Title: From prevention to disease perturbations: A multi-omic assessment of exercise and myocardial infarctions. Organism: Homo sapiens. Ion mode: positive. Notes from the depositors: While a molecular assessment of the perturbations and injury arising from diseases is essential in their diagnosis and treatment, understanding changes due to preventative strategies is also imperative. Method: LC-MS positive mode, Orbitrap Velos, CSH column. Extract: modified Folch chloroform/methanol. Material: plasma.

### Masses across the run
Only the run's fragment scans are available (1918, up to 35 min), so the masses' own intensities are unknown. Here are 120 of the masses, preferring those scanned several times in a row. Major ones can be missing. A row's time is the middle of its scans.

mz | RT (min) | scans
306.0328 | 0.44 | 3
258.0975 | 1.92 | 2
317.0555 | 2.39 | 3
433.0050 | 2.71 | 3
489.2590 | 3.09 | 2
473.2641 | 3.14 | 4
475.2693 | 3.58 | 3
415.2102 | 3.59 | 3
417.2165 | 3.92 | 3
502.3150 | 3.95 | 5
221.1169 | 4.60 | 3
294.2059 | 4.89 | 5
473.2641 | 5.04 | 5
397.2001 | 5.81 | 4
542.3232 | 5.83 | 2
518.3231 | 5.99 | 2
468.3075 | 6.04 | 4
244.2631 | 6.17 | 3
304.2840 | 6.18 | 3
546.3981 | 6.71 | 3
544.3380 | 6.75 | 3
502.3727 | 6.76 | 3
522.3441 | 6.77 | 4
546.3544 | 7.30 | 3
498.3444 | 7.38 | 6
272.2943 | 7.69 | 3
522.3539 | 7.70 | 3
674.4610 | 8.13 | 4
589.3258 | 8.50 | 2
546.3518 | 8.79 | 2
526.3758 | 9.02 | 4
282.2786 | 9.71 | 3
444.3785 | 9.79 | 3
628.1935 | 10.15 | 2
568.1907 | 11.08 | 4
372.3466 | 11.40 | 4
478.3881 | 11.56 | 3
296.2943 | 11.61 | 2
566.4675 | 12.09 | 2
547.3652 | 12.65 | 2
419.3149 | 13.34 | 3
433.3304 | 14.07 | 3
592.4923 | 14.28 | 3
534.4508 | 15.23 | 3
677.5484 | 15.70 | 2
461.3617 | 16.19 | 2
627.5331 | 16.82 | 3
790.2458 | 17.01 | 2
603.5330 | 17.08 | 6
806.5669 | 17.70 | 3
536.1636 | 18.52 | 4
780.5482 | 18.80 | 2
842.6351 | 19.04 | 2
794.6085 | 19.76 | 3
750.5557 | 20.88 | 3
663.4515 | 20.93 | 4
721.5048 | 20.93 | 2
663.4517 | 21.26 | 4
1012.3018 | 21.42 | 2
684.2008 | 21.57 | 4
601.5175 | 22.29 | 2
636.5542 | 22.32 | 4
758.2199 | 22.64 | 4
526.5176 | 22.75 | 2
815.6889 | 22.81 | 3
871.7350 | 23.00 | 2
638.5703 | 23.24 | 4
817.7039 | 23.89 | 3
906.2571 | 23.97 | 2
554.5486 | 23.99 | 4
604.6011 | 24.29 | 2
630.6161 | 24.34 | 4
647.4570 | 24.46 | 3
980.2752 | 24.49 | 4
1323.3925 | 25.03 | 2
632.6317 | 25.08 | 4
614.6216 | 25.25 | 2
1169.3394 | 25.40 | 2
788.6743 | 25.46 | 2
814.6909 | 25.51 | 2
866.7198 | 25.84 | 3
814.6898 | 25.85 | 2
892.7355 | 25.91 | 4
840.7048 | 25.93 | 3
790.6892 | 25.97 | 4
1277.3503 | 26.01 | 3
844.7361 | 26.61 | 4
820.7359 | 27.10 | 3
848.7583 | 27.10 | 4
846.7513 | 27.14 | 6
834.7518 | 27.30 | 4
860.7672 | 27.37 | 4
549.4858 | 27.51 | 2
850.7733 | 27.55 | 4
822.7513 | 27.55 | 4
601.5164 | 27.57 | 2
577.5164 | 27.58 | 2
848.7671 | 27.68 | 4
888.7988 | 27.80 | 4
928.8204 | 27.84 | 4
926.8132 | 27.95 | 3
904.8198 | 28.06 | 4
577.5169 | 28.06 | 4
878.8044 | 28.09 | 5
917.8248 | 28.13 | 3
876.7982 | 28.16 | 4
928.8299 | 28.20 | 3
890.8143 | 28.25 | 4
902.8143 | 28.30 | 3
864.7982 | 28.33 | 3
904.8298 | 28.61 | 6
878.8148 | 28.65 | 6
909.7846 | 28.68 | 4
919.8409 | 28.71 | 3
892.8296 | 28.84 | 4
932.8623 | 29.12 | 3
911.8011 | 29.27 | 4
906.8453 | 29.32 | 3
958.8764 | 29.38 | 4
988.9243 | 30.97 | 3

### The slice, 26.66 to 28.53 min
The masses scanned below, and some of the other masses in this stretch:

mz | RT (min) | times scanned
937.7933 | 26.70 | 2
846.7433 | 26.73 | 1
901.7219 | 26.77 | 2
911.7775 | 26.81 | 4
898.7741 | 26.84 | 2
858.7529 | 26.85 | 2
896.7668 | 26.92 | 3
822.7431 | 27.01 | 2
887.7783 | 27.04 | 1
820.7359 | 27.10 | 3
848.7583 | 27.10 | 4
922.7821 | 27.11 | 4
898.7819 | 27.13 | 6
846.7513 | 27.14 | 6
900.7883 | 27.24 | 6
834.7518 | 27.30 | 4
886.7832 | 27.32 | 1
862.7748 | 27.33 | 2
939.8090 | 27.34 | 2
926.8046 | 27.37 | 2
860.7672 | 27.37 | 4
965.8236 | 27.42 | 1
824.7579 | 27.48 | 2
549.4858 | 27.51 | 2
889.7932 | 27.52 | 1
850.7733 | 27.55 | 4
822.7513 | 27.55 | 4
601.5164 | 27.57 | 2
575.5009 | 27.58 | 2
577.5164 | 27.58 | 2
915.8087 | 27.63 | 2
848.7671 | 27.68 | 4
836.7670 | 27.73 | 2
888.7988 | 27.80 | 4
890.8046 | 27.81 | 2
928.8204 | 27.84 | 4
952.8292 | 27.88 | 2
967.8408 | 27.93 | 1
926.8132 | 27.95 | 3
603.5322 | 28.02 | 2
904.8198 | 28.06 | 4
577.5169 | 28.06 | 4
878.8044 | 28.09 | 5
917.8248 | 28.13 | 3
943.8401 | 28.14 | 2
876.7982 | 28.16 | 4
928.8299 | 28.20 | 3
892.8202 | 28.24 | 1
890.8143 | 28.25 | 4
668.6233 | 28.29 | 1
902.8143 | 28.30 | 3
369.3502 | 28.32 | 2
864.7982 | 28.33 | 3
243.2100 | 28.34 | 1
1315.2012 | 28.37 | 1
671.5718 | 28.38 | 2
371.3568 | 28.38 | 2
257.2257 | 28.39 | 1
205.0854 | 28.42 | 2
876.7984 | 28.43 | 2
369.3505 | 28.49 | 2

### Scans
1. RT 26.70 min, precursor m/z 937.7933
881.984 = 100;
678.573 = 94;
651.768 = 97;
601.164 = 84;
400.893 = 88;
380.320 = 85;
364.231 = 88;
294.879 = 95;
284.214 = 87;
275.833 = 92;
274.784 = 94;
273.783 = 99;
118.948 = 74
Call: Tentative composition C59H105N2O6+. This ion alone may not settle the call.

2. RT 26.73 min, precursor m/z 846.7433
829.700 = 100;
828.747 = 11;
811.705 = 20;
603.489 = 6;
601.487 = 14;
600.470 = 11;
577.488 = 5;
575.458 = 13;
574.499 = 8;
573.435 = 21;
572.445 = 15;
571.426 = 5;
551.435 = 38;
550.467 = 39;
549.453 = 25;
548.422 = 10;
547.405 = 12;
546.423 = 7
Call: Tentative composition C53H98NO6+. What was isolated is the M+2 isotope of that ion.

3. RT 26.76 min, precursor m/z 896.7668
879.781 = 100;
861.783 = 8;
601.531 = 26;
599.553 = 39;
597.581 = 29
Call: Tentative composition C57H102NO6+. Some main peaks are unassigned, so the spectrum may be mixed.

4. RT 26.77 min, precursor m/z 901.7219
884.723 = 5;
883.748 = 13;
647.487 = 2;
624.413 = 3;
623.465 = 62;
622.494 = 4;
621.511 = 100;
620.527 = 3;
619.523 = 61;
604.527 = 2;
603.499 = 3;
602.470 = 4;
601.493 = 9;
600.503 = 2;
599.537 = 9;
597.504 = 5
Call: Ion C57H98NaO6+, likely [M+Na]+ of C57H98O6; structure open. Confidence 0.92. Likely class: Glycerolipids. This scan alone may not settle the call.
Peaks: 621.511: C38H69O6+; 601.493: C40H66NaO2+; 597.504: C34H70NaO6+

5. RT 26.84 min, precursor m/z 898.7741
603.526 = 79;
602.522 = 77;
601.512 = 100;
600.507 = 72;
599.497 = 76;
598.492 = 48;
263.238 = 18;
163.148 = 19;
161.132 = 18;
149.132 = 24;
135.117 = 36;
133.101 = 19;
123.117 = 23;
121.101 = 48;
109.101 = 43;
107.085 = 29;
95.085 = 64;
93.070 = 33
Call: Ion formula C57H102NO6+; adduct and structure open. What was isolated is the M+2 isotope of that ion.

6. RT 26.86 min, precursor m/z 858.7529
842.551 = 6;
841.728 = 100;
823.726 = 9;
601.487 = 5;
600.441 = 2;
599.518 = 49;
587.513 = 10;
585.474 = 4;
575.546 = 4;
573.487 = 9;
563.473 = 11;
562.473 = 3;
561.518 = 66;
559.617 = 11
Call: Tentative composition C54H100NO6+.

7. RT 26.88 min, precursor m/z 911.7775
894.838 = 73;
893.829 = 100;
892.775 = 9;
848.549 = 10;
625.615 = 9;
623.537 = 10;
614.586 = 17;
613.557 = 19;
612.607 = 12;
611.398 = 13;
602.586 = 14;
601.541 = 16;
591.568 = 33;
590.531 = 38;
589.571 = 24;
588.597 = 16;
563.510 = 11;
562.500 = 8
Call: Tentative composition C57H103N2O6+. This ion alone may not settle the call.

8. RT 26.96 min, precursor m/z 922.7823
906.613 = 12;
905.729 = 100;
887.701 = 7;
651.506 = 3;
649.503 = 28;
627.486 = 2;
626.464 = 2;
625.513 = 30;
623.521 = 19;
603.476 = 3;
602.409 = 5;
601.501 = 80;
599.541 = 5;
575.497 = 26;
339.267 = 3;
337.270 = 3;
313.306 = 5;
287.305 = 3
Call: Ion formula C59H104NO6+; adduct and structure open.

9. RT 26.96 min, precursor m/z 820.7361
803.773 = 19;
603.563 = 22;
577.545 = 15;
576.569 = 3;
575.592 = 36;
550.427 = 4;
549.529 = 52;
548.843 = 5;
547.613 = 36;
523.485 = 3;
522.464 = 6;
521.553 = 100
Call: Ion formula C51H98NO6+; adduct and structure open. This scan alone may not settle the call.

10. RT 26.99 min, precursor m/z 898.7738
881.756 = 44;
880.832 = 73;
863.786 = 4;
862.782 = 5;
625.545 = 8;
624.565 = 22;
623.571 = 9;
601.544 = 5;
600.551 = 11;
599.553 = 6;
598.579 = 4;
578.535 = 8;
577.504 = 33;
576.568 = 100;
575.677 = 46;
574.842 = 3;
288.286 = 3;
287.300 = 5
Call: Ion formula C57H102NO6+; adduct and structure open. What was isolated is the M+2 isotope of that ion.

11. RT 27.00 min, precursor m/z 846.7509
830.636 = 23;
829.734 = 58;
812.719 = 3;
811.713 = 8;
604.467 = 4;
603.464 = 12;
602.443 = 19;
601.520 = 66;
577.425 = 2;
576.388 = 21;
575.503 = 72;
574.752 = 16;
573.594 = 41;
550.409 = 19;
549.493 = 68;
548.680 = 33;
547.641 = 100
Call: Ion formula C53H100NO6+; adduct and structure open.

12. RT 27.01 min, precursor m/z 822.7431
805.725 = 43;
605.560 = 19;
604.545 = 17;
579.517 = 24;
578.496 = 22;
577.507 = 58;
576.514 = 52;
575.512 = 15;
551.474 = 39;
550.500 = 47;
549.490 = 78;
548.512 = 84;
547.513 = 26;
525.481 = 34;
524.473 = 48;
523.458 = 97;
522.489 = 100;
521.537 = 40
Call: Tentative composition C51H98NO6+. What was isolated is the M+2 isotope of that ion.

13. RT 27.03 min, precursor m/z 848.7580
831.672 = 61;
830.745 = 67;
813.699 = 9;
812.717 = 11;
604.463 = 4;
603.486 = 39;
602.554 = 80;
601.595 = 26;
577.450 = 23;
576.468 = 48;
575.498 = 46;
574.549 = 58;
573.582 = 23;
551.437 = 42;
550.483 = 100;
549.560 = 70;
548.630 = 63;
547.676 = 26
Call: Tentative composition C53H100NO6+. What was isolated is the M+2 isotope of that ion.

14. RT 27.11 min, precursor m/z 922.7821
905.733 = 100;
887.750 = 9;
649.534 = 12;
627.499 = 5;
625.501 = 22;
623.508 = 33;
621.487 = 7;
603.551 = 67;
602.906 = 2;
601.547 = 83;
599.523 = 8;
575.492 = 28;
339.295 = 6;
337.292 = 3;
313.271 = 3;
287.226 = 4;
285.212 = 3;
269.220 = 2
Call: Ion formula C59H104NO6+; adduct and structure open.

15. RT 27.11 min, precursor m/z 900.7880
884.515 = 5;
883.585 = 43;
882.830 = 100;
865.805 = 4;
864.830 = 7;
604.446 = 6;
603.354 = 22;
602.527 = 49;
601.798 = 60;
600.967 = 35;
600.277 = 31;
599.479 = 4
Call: Tentative composition C57H104NO6+. What was isolated is the M+2 isotope of that ion.

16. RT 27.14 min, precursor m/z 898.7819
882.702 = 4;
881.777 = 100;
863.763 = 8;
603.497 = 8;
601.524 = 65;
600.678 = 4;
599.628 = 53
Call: Ion formula C57H104NO6+; adduct and structure open. This scan alone may not settle the call.

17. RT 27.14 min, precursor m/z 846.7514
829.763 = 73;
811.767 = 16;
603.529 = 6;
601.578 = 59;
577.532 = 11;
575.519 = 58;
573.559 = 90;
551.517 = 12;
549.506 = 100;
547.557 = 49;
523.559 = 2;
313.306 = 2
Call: Ion formula C53H100NO6+; adduct and structure open. This scan alone may not settle the call.

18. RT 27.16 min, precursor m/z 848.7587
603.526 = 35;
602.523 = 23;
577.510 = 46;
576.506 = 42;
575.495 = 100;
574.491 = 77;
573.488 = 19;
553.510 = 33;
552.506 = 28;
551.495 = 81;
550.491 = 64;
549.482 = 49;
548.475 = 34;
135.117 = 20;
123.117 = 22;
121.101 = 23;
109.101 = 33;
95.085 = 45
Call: Tentative composition C53H100NO6+. What was isolated is the M+2 isotope of that ion.

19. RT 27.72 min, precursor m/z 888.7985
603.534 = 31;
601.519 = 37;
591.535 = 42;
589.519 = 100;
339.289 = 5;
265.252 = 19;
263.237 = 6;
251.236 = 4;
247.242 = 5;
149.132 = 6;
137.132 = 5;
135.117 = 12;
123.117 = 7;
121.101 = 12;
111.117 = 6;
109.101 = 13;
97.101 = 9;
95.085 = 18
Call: Lipid: TG 53:3 (C56H102O6, [M+NH4]+). Sum composition; the individual chains are not resolved.
Peaks: 603.534: C39H71O4+; 601.519: C39H69O4+; 591.535: C38H71O4+; 589.519: C38H69O4+; 339.289: C21H39O3+; 265.252: C18H33O+; 263.237: C18H31O+; 251.236: C17H31O+; 247.242: C18H31+; 149.132: C11H17+; 137.132: C10H17+; 135.117: C10H15+; 123.117: C9H15+; 121.101: C9H13+; 111.117: C8H15+; 109.101: C8H13+; 97.101: C7H13+; 95.085: C7H11+

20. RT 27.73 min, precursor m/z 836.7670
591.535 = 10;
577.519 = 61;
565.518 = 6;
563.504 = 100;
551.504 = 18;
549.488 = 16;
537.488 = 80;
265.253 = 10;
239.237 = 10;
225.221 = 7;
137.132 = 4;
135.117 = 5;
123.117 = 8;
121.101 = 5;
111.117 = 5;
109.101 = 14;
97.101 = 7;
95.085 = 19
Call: Lipid: TG 49:1 (C52H98O6, [M+NH4]+).
Peaks: 591.535: C38H71O4+; 577.519: C37H69O4+; 565.518: C36H69O4+; 563.504: C36H67O4+; 551.504: C35H67O4+; 549.488: C35H65O4+; 537.488: C34H65O4+; 265.253: C18H33O+; 239.237: C16H31O+; 225.221: C15H29O+; 137.132: C10H17+; 135.117: C10H15+; 123.117: C9H15+; 121.101: C9H13+; 111.117: C8H15+; 109.101: C8H13+; 97.101: C7H13+; 95.085: C7H11+

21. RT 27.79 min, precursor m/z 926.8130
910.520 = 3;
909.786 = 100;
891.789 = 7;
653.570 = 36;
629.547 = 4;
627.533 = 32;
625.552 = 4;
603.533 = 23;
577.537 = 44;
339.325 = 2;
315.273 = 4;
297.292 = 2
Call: Level 3: TG 56:5 | C59H104O6 | [M+NH4]+.
Peaks: 909.786: C59H105O6+ loss of NH3; 653.570: C40H77O6+; 629.547: C41H73O4+; 627.533: C41H71O4+; 603.533: C39H71O4+

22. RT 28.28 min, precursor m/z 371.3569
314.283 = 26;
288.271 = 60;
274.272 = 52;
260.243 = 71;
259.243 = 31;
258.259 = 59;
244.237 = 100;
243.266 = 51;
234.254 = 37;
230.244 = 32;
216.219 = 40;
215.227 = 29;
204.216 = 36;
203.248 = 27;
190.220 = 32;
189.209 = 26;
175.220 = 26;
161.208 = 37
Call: Tentative composition C27H45+. What was isolated is the M+2 isotope of that ion.

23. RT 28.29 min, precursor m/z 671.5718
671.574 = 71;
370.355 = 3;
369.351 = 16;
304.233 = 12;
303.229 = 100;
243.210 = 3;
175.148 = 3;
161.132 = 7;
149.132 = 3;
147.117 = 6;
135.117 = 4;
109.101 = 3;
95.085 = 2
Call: Tentatively the lipid CE 18:2 (C45H76O2, [M+Na]+). Confidence 0.57.
Peaks: 671.574: precursor; 369.351: C27H45+; 303.229: C18H32NaO2+; 161.132: C12H17+; 147.117: C11H15+; 135.117: C10H15+

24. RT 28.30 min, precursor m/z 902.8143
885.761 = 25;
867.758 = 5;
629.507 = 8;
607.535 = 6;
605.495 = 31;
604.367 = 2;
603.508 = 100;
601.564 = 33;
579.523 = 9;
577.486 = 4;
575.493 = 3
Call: Tentative composition C57H108NO6+. Some main peaks are unassigned, so the spectrum may be mixed.

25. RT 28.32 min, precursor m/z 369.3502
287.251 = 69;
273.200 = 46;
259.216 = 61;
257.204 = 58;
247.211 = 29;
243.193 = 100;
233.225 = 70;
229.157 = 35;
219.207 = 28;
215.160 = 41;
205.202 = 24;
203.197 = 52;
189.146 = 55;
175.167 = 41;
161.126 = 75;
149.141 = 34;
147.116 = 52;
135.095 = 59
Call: Ion formula C27H45+; adduct and structure open. This scan alone may not settle the call. Some main peaks are unassigned, so the spectrum may be mixed.

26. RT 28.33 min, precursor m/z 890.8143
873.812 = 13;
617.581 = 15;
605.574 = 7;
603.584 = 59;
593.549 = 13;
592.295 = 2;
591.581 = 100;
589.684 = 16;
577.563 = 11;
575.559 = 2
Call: Tentative composition C56H108NO6+. This scan alone may not settle the call.

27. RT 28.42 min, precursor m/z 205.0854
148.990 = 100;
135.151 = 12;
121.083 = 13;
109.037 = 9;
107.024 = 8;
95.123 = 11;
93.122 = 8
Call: Tentative composition C12H13O3+. This scan alone may not settle the call. Some main peaks are unassigned, so the spectrum may be mixed.

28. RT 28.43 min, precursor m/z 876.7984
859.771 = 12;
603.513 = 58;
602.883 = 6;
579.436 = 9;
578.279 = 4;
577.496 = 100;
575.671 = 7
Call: Tentative composition C55H106NO6+. Some main peaks are unassigned, so the spectrum may be mixed.

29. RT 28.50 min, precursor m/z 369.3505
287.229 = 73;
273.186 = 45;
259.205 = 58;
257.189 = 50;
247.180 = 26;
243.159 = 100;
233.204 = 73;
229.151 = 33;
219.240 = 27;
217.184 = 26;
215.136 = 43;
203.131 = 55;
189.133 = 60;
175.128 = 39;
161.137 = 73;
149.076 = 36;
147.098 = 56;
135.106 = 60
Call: Tentative composition C27H45+. This scan alone may not settle the call. Some main peaks are unassigned, so the spectrum may be mixed.

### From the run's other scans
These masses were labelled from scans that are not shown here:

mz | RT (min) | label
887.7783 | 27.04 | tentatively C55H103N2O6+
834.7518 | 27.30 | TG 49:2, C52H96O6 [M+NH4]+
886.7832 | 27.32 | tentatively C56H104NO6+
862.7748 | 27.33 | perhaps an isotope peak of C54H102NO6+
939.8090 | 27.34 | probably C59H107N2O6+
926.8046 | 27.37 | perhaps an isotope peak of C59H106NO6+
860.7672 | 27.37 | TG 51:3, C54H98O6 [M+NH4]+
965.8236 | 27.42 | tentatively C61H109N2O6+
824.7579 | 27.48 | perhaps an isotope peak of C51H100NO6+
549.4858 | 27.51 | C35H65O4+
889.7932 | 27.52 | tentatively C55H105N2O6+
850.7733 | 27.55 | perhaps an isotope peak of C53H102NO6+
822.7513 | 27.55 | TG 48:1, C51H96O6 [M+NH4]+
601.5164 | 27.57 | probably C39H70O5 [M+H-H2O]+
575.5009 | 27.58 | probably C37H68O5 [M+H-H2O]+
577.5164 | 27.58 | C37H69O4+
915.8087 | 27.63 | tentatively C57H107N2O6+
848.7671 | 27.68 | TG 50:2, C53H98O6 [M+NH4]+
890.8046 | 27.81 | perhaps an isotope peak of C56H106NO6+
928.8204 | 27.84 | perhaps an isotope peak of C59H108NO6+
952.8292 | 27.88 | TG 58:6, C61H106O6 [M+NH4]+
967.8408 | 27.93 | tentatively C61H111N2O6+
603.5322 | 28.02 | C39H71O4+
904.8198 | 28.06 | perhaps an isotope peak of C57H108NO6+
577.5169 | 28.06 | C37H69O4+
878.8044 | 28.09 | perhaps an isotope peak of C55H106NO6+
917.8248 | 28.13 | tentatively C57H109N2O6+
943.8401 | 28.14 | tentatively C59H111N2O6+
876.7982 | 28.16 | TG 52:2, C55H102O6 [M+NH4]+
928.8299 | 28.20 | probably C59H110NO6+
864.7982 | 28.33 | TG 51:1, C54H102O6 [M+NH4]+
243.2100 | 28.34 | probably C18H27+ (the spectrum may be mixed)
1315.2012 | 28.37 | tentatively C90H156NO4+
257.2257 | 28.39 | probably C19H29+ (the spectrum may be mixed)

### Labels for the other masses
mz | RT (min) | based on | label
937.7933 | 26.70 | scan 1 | tentatively C59H105N2O6+
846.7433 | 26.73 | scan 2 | perhaps an isotope peak of C53H98NO6+
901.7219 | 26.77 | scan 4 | probably C57H98O6 [M+Na]+
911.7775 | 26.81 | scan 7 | tentatively C57H103N2O6+
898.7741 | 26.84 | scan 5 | perhaps an isotope peak of C57H102NO6+
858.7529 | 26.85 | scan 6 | tentatively C54H100NO6+
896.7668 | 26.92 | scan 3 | tentatively C57H102NO6+ (the spectrum may be mixed)
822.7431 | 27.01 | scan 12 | perhaps an isotope peak of C51H98NO6+
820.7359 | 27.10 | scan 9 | probably C51H98NO6+
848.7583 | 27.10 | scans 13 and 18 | perhaps an isotope peak of C53H100NO6+
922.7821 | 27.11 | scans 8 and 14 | probably C59H104NO6+
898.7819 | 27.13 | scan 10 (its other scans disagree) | perhaps an isotope peak of C57H102NO6+
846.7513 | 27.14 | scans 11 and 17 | probably C53H100NO6+
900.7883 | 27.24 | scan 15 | perhaps an isotope peak of C57H104NO6+
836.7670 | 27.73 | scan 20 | TG 49:1, C52H98O6 [M+NH4]+
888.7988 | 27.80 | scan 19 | TG 53:3, C56H102O6 [M+NH4]+
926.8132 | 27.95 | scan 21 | TG 56:5, C59H104O6 [M+NH4]+
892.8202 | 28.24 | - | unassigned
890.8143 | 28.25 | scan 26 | tentatively C56H108NO6+
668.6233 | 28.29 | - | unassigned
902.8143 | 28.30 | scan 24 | tentatively C57H108NO6+ (the spectrum may be mixed)
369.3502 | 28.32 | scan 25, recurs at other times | probably C27H45+ (the spectrum may be mixed) (perhaps background, or a peak's tail)
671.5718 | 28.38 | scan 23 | tentatively CE 18:2, C45H76O2 [M+Na]+
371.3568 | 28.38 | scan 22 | perhaps an isotope peak of C27H45+
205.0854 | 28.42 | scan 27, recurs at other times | tentatively C12H13O3+ (the spectrum may be mixed) (perhaps background, or a peak's tail)
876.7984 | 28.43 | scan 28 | tentatively C55H106NO6+ (the spectrum may be mixed)
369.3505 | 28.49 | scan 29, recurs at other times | tentatively C27H45+ (the spectrum may be mixed) (perhaps background, or a peak's tail)